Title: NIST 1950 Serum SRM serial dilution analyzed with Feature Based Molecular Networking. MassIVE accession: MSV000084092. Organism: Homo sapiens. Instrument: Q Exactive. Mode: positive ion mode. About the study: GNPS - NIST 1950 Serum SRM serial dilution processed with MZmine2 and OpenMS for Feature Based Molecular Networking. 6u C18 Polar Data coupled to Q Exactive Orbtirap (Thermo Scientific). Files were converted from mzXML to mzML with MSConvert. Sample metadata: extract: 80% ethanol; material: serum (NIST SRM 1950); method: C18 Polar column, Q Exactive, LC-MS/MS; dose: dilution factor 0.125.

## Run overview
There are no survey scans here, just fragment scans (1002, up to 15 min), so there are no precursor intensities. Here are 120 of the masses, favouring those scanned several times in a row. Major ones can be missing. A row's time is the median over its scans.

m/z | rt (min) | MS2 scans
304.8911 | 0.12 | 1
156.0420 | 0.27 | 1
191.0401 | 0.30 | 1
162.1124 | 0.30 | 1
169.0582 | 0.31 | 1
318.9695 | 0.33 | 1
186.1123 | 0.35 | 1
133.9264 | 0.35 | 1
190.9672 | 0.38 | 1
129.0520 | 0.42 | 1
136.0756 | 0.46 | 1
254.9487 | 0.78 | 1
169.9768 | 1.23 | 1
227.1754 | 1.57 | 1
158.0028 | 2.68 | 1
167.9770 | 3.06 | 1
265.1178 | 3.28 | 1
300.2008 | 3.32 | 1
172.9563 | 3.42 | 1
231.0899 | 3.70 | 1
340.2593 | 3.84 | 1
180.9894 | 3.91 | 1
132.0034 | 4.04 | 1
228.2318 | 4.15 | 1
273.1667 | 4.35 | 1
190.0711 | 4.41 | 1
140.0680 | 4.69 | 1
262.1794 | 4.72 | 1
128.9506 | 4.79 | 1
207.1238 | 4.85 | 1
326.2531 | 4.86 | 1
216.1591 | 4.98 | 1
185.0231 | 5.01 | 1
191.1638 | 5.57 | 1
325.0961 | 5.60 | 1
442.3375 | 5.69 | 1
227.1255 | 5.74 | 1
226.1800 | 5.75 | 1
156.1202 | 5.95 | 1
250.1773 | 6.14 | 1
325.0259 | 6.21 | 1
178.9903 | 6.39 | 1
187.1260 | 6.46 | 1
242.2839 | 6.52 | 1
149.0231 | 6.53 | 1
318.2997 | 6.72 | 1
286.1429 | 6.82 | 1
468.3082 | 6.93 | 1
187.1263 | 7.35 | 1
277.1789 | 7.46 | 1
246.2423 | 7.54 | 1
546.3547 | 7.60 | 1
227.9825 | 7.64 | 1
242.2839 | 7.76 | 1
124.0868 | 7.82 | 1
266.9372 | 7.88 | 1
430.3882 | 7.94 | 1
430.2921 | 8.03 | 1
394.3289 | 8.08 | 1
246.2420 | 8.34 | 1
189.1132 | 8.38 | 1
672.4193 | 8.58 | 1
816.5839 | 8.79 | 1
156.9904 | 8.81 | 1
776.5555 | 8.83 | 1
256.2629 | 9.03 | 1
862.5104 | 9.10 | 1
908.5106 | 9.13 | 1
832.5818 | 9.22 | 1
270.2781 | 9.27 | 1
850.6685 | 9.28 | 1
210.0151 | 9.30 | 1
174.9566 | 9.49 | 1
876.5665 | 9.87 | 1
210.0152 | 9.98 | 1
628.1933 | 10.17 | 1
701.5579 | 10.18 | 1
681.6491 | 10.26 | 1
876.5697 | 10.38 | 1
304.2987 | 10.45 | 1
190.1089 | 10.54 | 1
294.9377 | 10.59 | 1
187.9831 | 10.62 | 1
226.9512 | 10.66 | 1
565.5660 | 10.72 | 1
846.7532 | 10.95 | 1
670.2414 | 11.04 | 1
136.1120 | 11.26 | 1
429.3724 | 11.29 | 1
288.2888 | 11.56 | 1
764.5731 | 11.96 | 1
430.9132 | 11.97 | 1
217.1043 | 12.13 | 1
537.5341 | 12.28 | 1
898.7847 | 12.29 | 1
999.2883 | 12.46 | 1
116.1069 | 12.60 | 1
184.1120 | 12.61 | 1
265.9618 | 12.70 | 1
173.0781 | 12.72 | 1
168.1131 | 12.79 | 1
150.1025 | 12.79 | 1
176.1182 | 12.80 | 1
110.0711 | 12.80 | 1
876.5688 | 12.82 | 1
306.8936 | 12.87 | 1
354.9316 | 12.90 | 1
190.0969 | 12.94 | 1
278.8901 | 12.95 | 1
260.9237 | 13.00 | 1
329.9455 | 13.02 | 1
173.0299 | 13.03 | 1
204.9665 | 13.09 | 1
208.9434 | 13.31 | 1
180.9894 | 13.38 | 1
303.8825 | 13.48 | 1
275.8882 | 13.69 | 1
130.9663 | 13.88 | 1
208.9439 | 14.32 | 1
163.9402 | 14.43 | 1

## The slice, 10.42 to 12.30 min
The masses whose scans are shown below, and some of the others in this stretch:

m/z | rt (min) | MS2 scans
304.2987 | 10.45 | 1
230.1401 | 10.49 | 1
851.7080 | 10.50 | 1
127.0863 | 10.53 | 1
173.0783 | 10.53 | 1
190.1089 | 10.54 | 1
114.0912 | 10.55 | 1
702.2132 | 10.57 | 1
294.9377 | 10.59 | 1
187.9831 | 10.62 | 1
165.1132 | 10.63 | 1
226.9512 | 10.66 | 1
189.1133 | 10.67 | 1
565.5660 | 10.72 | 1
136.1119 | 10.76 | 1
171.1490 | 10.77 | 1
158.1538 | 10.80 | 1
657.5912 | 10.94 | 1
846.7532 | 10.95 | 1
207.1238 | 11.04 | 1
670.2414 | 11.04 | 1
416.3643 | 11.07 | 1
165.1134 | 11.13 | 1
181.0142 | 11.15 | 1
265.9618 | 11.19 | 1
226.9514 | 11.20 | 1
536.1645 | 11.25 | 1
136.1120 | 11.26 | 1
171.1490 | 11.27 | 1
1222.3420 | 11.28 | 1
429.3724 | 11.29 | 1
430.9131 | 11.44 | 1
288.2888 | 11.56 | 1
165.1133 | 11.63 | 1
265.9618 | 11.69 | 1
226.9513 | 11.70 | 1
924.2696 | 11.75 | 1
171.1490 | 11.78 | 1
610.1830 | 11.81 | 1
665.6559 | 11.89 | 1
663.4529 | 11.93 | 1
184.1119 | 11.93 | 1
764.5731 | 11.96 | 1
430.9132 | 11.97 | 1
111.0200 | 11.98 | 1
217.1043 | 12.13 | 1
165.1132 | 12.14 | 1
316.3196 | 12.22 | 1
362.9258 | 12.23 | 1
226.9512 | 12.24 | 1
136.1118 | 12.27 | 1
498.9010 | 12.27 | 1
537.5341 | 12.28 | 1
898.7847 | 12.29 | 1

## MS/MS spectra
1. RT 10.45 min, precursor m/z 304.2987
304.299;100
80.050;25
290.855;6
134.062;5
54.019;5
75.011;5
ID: Ion formula C21H38N+; adduct and structure open. Confidence 1.00.
Peaks: 80.050: C5H6N+ | 304.299: precursor

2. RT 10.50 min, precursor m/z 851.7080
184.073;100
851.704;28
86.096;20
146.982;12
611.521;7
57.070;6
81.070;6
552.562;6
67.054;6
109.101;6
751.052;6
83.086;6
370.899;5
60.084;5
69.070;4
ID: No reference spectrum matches. No formula scored well.

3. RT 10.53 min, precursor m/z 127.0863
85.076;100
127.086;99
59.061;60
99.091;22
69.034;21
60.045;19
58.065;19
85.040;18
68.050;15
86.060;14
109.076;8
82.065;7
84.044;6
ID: Ion formula C6H11N2O+; adduct and structure open. Confidence 1.00.
Peaks: 58.065: C3H8N+ (loss of C3H3NO) | 59.061: C2H7N2+ (loss of C4H4O) | 60.045: C2H6NO+ (loss of C4H5N) | 68.050: C4H6N+ (loss of C2H5NO) | 69.034: C4H5O+ (loss of C2H6N2) | 82.065: C5H8N+ (loss of CH3NO) | 84.044: C4H6NO+ (loss of C2H5N) | 85.040: C3H5N2O+ (loss of C3H6) | 85.076: C4H9N2+ (loss of C2H2O) | 86.060: C4H8NO+ (loss of C2H3N) | 99.091: C5H11N2+ (loss of CO) | 109.076: C6H9N2+ (loss of H2O) | 127.086: precursor

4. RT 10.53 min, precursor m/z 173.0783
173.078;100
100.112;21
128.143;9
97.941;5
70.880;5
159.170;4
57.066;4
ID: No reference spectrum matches. No formula scored well.

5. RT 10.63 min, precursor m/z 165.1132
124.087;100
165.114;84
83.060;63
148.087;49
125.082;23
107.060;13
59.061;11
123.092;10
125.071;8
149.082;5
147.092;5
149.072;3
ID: Ion formula C8H13N4+; adduct and structure open. Confidence 1.00.
Peaks: 59.061: C2H7N2+ | 83.060: C4H7N2+ (loss of C4H6N2) | 107.060: C6H7N2+ (loss of C2H6N2) | 123.092: C7H11N2+ (loss of CH2N2) | 124.087: C6H10N3+ (loss of C2H3N) | 125.082: C5H9N4+ (loss of C3H4) | 148.087: C8H10N3+ (loss of NH3) | 149.082: C7H9N4+ (loss of CH4) | 165.114: precursor

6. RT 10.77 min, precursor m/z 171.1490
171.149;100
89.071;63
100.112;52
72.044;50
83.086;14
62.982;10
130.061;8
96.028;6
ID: Likely formula C9H18N2O ([M+H]+, ion C9H19N2O+). Confidence 0.95.
Peaks: 72.044: C3H6NO+ (loss of C6H13N) | 83.086: C6H11+ (loss of C3H8N2O) | 89.071: C3H9N2O+ (loss of C6H10) | 100.112: C6H14N+ (loss of C3H5NO) | 171.149: precursor

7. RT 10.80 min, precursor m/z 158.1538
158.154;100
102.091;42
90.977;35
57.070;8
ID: Likely formula C9H19NO ([M+H]+, ion C9H20NO+). Confidence 0.99.
Peaks: 57.070: C4H9+ | 102.091: C5H12NO+ (loss of C4H8) | 158.154: precursor
Structure candidates for C9H19NO [M+H]+, most likely first: 3-methyl-N-(2-methylpropyl)butanamide, CC(C)CNC(=O)CC(C)C (4%) | N,N-dibutylformamide, CCCCN(C=O)CCCC (4%) | N-(2-methylpropyl)pentanamide, CCCCC(=O)NCC(C)C (4%) | not listed (88%)

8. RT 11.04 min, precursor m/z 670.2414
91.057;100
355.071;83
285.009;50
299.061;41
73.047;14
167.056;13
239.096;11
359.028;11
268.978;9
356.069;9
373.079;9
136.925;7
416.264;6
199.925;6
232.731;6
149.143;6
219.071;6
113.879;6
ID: Likely siloxane background ion. Confidence 0.95.

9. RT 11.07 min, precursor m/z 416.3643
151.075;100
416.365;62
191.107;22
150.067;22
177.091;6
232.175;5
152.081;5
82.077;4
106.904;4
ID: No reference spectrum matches. Tentative formulas, best first: C24H51NO2P+, score 0.11.

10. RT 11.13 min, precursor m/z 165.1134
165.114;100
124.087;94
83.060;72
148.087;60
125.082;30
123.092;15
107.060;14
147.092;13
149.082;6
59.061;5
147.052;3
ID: Ion formula C8H13N4+; adduct and structure open. Confidence 1.00.
Peaks: 59.061: C2H7N2+ | 83.060: C4H7N2+ (loss of C4H6N2) | 107.060: C6H7N2+ (loss of C2H6N2) | 123.092: C7H11N2+ (loss of CH2N2) | 124.087: C6H10N3+ (loss of C2H3N) | 125.082: C5H9N4+ (loss of C3H4) | 148.087: C8H10N3+ (loss of NH3) | 149.082: C7H9N4+ (loss of CH4) | 165.114: precursor

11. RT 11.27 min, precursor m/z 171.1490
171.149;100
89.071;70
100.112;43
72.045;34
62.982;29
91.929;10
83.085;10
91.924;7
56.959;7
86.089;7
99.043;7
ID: Likely formula C9H18N2O ([M+H]+, ion C9H19N2O+). Confidence 0.92.
Peaks: 72.045: C3H6NO+ (loss of C6H13N) | 83.085: C6H11+ (loss of C3H8N2O) | 89.071: C3H9N2O+ (loss of C6H10) | 100.112: C6H14N+ (loss of C3H5NO) | 171.149: precursor

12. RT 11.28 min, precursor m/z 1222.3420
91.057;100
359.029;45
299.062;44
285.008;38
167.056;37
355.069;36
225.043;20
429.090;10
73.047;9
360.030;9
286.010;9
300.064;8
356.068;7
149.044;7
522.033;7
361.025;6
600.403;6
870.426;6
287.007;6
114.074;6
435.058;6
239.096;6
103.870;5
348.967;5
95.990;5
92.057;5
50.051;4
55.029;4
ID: Likely siloxane background ion. Confidence 0.95.

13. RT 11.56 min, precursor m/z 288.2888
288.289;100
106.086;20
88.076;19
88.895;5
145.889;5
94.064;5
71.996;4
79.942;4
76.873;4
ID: Ion formula C17H38NO2+; adduct and structure open. Confidence 0.99.
Peaks: 88.076: C4H10NO+ | 106.086: C4H12NO2+ | 288.289: precursor

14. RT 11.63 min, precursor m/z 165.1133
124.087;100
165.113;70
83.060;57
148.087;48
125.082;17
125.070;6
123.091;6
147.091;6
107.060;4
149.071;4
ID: Ion formula C8H13N4+; adduct and structure open. Confidence 1.00.
Peaks: 83.060: C4H7N2+ (loss of C4H6N2) | 107.060: C6H7N2+ (loss of C2H6N2) | 123.091: C7H11N2+ (loss of CH2N2) | 124.087: C6H10N3+ (loss of C2H3N) | 125.082: C5H9N4+ (loss of C3H4) | 148.087: C8H10N3+ (loss of NH3) | 165.113: precursor

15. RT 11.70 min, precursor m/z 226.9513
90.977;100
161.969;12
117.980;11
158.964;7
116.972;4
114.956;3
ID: Likely salt cluster ion. Confidence 0.80.

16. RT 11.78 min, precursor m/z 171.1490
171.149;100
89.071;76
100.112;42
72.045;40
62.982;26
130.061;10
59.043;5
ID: Likely formula C9H18N2O ([M+H]+, ion C9H19N2O+). Confidence 0.95.
Peaks: 72.045: C3H6NO+ (loss of C6H13N) | 89.071: C3H9N2O+ (loss of C6H10) | 100.112: C6H14N+ (loss of C3H5NO) | 171.149: precursor

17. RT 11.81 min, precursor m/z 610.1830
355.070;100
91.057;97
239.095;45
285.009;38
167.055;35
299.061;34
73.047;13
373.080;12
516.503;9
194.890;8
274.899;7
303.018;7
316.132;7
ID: Likely siloxane background ion. Confidence 0.95.

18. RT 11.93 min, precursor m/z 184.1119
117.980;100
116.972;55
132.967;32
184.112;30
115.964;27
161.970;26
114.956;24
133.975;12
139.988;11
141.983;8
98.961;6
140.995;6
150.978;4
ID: Likely inorganic or metal-containing ion. Confidence 0.80.

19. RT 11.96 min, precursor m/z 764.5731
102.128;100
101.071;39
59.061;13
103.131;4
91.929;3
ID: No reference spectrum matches. No formula scored well.

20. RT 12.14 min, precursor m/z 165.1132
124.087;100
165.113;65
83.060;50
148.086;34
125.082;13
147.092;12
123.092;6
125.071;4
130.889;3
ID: Ion formula C8H13N4+; adduct and structure open. Confidence 1.00.
Peaks: 83.060: C4H7N2+ (loss of C4H6N2) | 123.092: C7H11N2+ (loss of CH2N2) | 124.087: C6H10N3+ (loss of C2H3N) | 125.082: C5H9N4+ (loss of C3H4) | 148.086: C8H10N3+ (loss of NH3) | 165.113: precursor

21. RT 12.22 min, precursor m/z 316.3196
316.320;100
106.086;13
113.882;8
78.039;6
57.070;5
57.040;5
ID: Tentative composition C19H42NO2+. Confidence 0.52.
Peaks: 57.070: C4H9+ | 106.086: C4H12NO2+ | 316.320: precursor

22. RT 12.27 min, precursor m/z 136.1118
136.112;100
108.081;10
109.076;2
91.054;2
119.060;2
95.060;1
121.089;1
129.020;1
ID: Ion formula C9H14N+; adduct and structure open. Confidence 0.94.
Peaks: 91.054: C7H7+ (loss of C2H7N) | 108.081: C7H10N+ (loss of C2H4) | 121.089: C8H11N+• | 136.112: precursor

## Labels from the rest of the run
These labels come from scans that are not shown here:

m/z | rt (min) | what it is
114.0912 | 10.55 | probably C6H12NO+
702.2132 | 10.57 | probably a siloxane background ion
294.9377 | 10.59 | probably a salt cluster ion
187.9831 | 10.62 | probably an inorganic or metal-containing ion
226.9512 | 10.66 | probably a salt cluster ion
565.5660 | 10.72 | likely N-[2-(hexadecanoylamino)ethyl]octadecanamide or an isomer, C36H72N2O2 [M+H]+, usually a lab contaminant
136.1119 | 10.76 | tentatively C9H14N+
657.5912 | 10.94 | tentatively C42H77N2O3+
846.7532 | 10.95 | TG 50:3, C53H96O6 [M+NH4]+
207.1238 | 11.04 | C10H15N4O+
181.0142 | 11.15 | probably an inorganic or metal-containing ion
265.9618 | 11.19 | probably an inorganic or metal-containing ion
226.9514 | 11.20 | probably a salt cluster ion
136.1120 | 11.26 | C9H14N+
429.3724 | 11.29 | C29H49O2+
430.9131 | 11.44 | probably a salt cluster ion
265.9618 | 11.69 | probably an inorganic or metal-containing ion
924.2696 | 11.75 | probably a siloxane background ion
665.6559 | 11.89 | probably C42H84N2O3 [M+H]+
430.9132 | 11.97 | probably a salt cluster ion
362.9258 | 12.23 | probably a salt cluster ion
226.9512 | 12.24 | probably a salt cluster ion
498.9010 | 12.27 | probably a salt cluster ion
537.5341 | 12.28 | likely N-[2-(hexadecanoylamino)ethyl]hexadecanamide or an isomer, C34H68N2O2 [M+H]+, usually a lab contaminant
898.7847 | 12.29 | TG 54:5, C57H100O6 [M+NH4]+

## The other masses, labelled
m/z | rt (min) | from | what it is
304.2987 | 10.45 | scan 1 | C21H38N+
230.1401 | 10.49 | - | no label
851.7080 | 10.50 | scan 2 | no label
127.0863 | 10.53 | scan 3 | C6H11N2O+
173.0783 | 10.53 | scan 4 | no label
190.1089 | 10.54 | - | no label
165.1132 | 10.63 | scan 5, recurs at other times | C8H13N4+ (perhaps background, or a peak's tail)
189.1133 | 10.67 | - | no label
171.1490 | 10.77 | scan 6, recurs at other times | probably C9H18N2O [M+H]+ (perhaps background, or a peak's tail)
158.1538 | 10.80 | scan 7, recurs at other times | probably C9H19NO [M+H]+ (perhaps background, or a peak's tail)
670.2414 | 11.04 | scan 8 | probably a siloxane background ion
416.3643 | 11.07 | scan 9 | no label
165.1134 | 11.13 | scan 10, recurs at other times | C8H13N4+ (perhaps background, or a peak's tail)
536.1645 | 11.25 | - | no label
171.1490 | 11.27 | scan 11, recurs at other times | probably C9H18N2O [M+H]+ (perhaps background, or a peak's tail)
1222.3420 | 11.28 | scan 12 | probably a siloxane background ion
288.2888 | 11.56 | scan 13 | C17H38NO2+
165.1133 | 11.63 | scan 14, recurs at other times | C8H13N4+ (perhaps background, or a peak's tail)
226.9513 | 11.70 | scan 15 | probably a salt cluster ion
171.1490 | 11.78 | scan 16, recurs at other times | probably C9H18N2O [M+H]+ (perhaps background, or a peak's tail)
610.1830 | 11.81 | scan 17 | probably a siloxane background ion
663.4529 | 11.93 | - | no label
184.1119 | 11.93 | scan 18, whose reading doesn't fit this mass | no label
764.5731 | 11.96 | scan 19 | no label
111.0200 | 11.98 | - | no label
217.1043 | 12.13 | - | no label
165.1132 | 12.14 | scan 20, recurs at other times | C8H13N4+ (perhaps background, or a peak's tail)
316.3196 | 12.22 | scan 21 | tentatively C19H42NO2+
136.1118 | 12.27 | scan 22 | C9H14N+